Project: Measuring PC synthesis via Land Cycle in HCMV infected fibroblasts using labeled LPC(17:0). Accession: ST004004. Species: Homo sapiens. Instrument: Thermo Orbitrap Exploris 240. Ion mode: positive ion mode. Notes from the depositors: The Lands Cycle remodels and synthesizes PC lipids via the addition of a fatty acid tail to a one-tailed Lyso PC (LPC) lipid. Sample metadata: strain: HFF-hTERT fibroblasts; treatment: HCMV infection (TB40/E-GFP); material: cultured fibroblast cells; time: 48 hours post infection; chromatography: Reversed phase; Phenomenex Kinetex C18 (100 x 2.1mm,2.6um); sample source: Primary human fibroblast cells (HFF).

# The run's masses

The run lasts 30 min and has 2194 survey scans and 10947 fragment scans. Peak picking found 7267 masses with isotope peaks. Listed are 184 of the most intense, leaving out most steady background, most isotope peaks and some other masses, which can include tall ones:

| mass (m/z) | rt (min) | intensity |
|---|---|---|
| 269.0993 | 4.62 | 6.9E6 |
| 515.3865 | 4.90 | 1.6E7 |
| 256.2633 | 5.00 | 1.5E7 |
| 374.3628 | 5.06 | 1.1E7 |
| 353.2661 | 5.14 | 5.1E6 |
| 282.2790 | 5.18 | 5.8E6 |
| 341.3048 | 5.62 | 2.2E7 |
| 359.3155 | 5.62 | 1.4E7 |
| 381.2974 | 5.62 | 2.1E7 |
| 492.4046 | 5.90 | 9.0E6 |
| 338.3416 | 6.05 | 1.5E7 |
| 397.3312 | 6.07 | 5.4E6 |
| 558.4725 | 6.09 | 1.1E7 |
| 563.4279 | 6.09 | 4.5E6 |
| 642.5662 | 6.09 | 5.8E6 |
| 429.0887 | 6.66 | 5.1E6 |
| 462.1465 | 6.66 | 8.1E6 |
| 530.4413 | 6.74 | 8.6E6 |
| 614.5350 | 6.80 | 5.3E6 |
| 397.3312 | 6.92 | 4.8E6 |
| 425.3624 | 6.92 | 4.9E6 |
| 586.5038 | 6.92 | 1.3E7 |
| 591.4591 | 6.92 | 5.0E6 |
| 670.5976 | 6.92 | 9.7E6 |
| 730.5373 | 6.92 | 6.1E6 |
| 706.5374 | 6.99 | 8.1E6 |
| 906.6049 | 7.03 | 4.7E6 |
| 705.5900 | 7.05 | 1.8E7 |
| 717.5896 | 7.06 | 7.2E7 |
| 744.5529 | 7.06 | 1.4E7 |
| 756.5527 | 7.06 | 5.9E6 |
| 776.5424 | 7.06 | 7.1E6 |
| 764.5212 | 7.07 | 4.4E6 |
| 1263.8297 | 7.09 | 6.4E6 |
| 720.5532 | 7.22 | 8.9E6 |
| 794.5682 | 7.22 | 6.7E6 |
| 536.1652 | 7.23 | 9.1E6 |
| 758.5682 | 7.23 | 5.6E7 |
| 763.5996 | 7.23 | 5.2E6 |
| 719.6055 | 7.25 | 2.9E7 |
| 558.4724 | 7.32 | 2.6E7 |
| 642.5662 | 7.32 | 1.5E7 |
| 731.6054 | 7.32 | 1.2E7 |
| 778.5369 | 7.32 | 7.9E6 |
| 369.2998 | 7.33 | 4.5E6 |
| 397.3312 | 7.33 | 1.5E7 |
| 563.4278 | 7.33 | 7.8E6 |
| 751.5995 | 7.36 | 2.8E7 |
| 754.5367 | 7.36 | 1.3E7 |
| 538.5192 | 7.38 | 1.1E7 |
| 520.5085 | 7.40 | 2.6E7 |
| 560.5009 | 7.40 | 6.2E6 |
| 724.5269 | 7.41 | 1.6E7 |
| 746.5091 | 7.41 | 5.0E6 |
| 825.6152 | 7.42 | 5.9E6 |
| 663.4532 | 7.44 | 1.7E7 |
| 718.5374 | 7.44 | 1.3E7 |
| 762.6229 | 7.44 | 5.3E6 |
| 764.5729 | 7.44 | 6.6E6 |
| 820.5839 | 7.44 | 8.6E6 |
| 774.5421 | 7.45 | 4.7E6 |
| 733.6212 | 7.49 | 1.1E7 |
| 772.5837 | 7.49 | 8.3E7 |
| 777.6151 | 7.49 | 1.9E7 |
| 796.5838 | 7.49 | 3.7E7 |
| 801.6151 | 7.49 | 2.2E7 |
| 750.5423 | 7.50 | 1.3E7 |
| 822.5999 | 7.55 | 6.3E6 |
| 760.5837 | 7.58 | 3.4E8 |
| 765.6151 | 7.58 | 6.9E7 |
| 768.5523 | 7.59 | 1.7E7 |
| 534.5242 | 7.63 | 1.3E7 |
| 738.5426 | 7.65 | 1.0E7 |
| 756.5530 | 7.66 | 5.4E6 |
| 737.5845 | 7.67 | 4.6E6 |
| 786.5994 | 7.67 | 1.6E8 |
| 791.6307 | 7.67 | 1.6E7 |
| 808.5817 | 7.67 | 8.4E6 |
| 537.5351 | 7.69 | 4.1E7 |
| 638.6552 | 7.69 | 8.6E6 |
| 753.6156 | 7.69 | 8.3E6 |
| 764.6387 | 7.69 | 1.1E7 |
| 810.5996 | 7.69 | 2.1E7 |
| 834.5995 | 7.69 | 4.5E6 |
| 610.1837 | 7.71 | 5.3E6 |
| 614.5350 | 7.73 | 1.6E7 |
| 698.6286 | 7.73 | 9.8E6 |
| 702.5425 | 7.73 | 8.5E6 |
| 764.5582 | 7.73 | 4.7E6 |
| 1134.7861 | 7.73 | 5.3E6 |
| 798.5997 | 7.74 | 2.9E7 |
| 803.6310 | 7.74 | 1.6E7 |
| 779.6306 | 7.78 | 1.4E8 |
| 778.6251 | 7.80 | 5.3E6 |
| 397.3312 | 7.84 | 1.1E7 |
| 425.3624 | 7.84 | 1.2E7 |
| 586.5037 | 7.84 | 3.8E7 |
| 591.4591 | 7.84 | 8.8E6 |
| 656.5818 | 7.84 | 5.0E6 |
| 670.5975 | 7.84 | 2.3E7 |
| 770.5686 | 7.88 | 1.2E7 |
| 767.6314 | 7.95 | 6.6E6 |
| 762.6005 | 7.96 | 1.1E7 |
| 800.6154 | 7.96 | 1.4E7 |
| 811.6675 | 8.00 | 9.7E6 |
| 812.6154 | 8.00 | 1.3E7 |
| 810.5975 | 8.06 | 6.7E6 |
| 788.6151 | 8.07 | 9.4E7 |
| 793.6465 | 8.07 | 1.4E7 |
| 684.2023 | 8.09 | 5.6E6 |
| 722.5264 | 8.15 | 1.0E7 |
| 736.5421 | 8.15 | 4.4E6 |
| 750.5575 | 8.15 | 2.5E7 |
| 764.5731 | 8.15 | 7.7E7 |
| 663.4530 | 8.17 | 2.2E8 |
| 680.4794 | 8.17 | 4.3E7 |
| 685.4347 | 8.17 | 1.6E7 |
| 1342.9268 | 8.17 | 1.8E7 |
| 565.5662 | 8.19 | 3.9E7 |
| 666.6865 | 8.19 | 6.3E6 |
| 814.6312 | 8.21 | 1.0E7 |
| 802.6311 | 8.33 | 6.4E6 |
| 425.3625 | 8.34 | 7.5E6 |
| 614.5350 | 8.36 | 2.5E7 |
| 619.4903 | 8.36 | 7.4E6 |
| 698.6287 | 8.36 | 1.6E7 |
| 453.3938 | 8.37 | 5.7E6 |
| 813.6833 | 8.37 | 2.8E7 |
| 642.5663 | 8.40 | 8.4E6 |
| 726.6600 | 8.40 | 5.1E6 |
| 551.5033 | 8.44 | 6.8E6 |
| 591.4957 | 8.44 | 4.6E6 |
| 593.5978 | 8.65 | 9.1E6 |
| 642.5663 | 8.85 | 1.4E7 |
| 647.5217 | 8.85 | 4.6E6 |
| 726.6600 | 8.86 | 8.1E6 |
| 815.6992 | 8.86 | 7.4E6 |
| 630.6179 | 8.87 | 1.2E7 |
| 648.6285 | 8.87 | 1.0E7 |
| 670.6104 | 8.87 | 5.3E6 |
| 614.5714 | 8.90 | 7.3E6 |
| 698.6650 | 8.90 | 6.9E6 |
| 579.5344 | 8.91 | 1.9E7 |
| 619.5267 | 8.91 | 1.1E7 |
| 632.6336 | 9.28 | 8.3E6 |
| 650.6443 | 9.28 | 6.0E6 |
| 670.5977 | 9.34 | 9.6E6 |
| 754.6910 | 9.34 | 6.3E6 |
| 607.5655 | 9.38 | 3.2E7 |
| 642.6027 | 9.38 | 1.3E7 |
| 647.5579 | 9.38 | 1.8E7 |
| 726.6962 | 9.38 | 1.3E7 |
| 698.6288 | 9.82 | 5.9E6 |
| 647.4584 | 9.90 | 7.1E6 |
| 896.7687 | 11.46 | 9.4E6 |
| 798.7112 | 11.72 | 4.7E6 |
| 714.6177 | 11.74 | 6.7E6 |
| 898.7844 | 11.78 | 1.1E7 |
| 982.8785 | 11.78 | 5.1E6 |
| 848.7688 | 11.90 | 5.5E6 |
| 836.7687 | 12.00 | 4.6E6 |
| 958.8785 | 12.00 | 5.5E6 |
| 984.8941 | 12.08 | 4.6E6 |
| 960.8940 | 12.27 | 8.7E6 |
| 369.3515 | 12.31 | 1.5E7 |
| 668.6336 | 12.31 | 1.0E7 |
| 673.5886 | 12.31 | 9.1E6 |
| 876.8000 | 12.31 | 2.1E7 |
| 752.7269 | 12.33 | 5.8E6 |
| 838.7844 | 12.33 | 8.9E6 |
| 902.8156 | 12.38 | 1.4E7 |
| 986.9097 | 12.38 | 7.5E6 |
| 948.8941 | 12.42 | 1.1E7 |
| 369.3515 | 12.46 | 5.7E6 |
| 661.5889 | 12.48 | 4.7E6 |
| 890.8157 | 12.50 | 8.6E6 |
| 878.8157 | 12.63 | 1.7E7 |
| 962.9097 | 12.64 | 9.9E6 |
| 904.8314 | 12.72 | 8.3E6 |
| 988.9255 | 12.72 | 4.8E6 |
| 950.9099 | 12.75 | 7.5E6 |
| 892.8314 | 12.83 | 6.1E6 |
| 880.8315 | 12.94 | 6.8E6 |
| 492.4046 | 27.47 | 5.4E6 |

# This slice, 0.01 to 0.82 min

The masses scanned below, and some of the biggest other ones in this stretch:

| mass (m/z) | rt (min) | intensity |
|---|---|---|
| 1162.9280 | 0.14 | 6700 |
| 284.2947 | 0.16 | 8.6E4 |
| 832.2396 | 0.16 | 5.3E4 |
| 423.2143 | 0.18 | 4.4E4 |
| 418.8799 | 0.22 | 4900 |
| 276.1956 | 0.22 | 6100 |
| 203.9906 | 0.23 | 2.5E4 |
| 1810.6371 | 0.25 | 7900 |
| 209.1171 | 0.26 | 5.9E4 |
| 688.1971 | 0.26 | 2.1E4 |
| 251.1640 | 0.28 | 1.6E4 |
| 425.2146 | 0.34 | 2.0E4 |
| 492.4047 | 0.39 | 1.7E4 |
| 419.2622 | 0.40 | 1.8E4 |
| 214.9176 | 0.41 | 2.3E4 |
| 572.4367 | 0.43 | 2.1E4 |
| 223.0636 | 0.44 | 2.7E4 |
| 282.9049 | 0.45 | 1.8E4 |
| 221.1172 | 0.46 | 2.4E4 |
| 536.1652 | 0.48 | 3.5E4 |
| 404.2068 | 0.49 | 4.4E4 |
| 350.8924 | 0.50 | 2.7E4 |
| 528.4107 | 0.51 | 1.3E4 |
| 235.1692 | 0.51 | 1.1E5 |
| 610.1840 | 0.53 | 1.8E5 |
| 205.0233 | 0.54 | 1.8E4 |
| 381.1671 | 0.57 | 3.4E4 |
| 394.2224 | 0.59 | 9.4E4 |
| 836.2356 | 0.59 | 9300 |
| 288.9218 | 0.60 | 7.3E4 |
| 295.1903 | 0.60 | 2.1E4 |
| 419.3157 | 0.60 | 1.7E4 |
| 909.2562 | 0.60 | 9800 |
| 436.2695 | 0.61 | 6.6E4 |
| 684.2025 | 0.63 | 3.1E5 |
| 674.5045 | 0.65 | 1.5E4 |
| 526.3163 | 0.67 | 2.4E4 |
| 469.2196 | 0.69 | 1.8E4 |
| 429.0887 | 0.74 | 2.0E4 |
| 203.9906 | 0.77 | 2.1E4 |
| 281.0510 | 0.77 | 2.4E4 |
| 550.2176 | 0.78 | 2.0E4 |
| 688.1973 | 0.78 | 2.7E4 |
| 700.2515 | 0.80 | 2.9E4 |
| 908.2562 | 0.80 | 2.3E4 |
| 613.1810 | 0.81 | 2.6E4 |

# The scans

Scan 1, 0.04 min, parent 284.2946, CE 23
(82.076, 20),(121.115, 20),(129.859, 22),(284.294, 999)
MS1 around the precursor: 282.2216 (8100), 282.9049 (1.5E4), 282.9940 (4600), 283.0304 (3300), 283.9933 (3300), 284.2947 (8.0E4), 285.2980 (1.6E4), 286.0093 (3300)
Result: Best ion formula, uncertain: C18H38NO+.

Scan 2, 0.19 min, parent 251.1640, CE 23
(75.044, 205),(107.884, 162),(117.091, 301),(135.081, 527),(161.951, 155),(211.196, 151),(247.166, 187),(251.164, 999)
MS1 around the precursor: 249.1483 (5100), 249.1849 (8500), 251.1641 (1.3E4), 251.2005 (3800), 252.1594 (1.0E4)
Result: Ion formula C15H23O3+; adduct and structure open. Estimated probability 1.00.
Fragment ions: 75.044 C3H7O2+ | 117.091 C6H13O2+ | 135.081 C9H11O+ | 251.164 C15H23O3+ (precursor)

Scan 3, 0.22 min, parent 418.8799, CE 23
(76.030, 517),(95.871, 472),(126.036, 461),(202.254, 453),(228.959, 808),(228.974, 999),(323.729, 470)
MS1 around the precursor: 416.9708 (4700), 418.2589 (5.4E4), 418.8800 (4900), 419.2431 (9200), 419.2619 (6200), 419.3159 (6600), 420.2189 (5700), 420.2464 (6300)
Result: Reads as inorganic or metal-containing ion. Estimated probability 0.65. The spectrum may be mixed.

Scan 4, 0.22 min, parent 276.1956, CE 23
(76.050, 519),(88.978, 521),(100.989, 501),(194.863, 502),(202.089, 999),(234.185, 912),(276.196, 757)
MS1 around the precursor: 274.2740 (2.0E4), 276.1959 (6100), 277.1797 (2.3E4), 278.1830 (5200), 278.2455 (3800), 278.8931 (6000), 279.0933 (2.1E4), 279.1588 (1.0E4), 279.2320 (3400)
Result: Likely formula C17H25NO2 ([M+H]+, ion C17H26NO2+). Much of the strong signal is not assigned to this ion.

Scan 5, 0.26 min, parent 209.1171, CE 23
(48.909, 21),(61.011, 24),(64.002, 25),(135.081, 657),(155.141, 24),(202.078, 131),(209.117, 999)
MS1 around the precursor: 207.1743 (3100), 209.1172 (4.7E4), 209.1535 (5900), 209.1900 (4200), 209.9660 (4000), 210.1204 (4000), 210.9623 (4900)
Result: Ion formula C12H17O3+; adduct and structure open. Estimated probability 0.99.
Fragment ions: 135.081 C9H11O+ (loss of C3H6O2) | 209.117 C12H17O3+ (precursor)

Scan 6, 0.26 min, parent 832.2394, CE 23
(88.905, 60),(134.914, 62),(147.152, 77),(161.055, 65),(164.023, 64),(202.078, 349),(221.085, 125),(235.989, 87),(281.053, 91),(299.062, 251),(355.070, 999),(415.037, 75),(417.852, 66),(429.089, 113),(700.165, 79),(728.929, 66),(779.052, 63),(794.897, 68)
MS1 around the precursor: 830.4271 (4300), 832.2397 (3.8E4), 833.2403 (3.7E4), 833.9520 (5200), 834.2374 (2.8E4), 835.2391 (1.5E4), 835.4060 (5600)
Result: Reads as siloxane background ion. A better scan would help confirm this. Estimated probability 0.93.

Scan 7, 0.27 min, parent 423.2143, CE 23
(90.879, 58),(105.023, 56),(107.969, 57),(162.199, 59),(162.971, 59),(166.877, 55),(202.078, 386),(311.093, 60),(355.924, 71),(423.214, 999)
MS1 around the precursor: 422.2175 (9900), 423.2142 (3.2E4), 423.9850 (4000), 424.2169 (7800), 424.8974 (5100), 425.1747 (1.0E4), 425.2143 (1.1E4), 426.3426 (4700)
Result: Tentative formulas, best first: C20H36ClO7+ 0.26.

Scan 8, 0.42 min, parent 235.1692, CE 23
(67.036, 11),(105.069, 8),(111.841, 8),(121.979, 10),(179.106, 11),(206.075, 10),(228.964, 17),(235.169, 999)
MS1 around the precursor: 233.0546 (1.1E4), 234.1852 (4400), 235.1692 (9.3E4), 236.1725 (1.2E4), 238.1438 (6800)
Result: Likely formula C15H22O2 ([M+H]+, ion C15H23O2+).

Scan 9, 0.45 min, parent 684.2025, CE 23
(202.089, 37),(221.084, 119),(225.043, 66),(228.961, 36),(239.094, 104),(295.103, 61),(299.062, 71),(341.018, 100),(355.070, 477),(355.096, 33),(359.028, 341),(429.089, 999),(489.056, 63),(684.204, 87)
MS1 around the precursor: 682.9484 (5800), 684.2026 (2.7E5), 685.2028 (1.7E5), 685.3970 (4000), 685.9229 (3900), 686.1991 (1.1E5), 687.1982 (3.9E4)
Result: Reads as siloxane background ion. Estimated probability 0.95.

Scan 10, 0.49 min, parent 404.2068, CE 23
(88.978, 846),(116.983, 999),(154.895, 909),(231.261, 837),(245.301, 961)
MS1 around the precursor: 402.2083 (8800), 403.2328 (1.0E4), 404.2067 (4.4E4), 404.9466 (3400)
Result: Best ion formula, uncertain: C22H30NO6+. This ion alone may not settle the call. Much of the strong signal is not assigned to this ion.

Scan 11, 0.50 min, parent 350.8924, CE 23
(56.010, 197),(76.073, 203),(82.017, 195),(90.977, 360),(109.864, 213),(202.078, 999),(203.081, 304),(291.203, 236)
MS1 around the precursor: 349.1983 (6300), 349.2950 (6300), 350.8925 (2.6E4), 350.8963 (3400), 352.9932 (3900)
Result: Reads as inorganic or metal-containing ion. A better scan would help confirm this. Estimated probability 0.78.

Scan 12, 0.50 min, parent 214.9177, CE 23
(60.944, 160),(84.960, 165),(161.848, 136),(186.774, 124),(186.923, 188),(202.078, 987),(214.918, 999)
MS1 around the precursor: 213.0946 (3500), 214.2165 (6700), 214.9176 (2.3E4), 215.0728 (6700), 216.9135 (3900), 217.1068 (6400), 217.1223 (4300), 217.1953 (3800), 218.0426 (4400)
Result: Best ion formula, uncertain: C5HClNaO4S+. A better scan would help confirm this.

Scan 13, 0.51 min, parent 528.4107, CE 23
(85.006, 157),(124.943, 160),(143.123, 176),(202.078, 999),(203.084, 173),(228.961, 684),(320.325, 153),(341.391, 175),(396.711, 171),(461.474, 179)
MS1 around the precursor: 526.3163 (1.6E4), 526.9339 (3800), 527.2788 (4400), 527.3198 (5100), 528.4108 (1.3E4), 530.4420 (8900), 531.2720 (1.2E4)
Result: Best ion formula, uncertain: C26H58NO9+. A better scan would help confirm this. Much of the strong signal is not assigned to this ion.

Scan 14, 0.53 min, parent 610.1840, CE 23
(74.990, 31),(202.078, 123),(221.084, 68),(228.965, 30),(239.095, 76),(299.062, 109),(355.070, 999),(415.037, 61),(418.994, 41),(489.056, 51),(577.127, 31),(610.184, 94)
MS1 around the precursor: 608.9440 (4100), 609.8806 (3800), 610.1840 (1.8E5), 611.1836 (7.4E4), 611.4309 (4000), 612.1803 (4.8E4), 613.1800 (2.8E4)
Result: Reads as siloxane background ion. Estimated probability 0.95.

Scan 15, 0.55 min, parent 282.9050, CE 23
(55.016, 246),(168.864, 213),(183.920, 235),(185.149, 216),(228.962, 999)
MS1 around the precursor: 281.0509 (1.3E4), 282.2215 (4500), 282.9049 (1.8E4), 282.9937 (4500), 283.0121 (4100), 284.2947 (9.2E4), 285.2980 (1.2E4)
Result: Reads as inorganic or metal-containing ion. Estimated probability 0.65.

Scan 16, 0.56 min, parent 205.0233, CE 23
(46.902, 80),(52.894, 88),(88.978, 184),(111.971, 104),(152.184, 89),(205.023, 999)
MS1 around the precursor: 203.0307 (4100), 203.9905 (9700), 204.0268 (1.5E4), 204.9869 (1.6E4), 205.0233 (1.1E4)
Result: Reads as inorganic or metal-containing ion. Estimated probability 0.65. The spectrum may be mixed.

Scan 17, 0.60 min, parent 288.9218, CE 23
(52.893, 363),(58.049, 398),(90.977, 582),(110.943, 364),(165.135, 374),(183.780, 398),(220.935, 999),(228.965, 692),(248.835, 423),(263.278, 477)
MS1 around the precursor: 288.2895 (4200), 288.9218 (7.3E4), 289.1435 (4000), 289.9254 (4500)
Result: Reads as inorganic or metal-containing ion. Estimated probability 0.65.

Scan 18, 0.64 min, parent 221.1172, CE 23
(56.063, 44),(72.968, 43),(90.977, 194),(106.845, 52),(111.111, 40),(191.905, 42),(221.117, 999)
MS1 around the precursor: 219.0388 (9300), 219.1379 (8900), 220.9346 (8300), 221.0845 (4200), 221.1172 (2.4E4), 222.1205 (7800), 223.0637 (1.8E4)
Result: Best ion formula, uncertain: C13H17O3+. Possibly formed in the source.

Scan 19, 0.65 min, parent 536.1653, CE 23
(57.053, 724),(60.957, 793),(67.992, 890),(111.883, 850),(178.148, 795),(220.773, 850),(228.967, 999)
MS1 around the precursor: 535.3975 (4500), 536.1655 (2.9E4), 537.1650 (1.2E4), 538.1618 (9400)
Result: Reads as siloxane background ion. A better scan would help confirm this. Estimated probability 0.93.

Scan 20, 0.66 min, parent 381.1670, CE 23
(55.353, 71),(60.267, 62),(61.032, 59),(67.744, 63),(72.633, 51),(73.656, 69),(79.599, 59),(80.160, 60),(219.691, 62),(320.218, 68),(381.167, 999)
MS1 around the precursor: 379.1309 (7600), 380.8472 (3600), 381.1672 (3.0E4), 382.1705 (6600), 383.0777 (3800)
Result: Best ion formula, uncertain: C21H26NaO5+. This ion alone may not settle the call.

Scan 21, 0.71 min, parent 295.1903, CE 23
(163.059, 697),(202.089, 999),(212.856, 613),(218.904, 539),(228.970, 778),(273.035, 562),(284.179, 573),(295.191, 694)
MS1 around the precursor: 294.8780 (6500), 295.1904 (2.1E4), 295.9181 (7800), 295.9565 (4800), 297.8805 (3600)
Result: Best ion formula, uncertain: C17H27O4+. This ion alone may not settle the call. Much of the strong signal is not assigned to this ion.

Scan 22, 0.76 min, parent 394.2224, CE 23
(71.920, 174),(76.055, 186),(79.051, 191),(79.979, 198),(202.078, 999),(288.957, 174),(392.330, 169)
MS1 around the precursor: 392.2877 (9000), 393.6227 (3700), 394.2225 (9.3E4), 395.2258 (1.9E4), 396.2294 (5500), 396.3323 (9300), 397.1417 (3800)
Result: Best ion formula, uncertain: C21H32NO6+. This ion alone may not settle the call.

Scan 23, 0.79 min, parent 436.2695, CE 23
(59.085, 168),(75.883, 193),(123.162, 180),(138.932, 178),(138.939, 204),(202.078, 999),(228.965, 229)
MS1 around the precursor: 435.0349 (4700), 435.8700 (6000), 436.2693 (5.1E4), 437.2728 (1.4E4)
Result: Best ion formula, uncertain: C24H38NO6+. A better scan would help confirm this.

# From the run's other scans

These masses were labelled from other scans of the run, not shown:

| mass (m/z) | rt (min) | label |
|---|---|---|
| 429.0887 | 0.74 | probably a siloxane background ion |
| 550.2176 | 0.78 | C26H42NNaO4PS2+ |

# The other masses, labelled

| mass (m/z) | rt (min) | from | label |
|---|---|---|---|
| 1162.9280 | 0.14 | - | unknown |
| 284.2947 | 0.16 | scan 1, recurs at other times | tentatively C18H38NO+ (perhaps background, or a peak's tail) |
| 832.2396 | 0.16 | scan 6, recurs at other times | probably a siloxane background ion (perhaps background, or a peak's tail) |
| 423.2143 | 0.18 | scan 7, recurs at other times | unknown (perhaps background, or a peak's tail) |
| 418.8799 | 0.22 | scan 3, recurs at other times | probably an inorganic or metal-containing ion (perhaps background, or a peak's tail) |
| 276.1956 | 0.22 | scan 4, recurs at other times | probably C17H25NO2 [M+H]+ (the spectrum may be mixed) (perhaps background, or a peak's tail) |
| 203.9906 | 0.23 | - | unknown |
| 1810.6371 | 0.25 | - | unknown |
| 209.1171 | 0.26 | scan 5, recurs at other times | C12H17O3+ (perhaps background, or a peak's tail) |
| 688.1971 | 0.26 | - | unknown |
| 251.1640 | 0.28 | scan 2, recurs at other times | C15H23O3+ (perhaps background, or a peak's tail) |
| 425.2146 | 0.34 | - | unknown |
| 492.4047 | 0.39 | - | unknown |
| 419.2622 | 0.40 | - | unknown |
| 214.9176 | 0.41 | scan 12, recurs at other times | tentatively C5HClNaO4S+ (perhaps background, or a peak's tail) |
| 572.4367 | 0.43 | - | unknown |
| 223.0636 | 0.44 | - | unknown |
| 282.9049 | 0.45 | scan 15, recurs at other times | probably an inorganic or metal-containing ion (perhaps background, or a peak's tail) |
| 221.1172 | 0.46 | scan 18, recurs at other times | tentatively C13H17O3+ (perhaps background, or a peak's tail) |
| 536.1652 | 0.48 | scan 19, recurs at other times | probably a siloxane background ion (perhaps background, or a peak's tail) |
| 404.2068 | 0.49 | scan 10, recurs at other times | tentatively C22H30NO6+ (the spectrum may be mixed) (perhaps background, or a peak's tail) |
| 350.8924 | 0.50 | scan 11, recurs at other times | probably an inorganic or metal-containing ion (perhaps background, or a peak's tail) |
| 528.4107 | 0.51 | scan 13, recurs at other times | tentatively C26H58NO9+ (the spectrum may be mixed) (perhaps background, or a peak's tail) |
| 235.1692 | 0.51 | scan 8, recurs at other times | probably C15H22O2 [M+H]+ (perhaps background, or a peak's tail) |
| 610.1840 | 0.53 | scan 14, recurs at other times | probably a siloxane background ion (perhaps background, or a peak's tail) |
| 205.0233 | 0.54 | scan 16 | probably an inorganic or metal-containing ion |
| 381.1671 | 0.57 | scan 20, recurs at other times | tentatively C21H26NaO5+ (perhaps background, or a peak's tail) |
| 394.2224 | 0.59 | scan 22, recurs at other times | tentatively C21H32NO6+ (perhaps background, or a peak's tail) |
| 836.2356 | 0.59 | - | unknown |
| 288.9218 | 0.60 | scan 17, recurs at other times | probably an inorganic or metal-containing ion (perhaps background, or a peak's tail) |
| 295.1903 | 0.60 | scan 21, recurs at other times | tentatively C17H27O4+ (the spectrum may be mixed) (perhaps background, or a peak's tail) |
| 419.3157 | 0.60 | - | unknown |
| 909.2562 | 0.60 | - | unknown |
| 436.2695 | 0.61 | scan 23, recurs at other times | tentatively C24H38NO6+ (perhaps background, or a peak's tail) |
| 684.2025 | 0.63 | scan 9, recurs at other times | probably a siloxane background ion (perhaps background, or a peak's tail) |
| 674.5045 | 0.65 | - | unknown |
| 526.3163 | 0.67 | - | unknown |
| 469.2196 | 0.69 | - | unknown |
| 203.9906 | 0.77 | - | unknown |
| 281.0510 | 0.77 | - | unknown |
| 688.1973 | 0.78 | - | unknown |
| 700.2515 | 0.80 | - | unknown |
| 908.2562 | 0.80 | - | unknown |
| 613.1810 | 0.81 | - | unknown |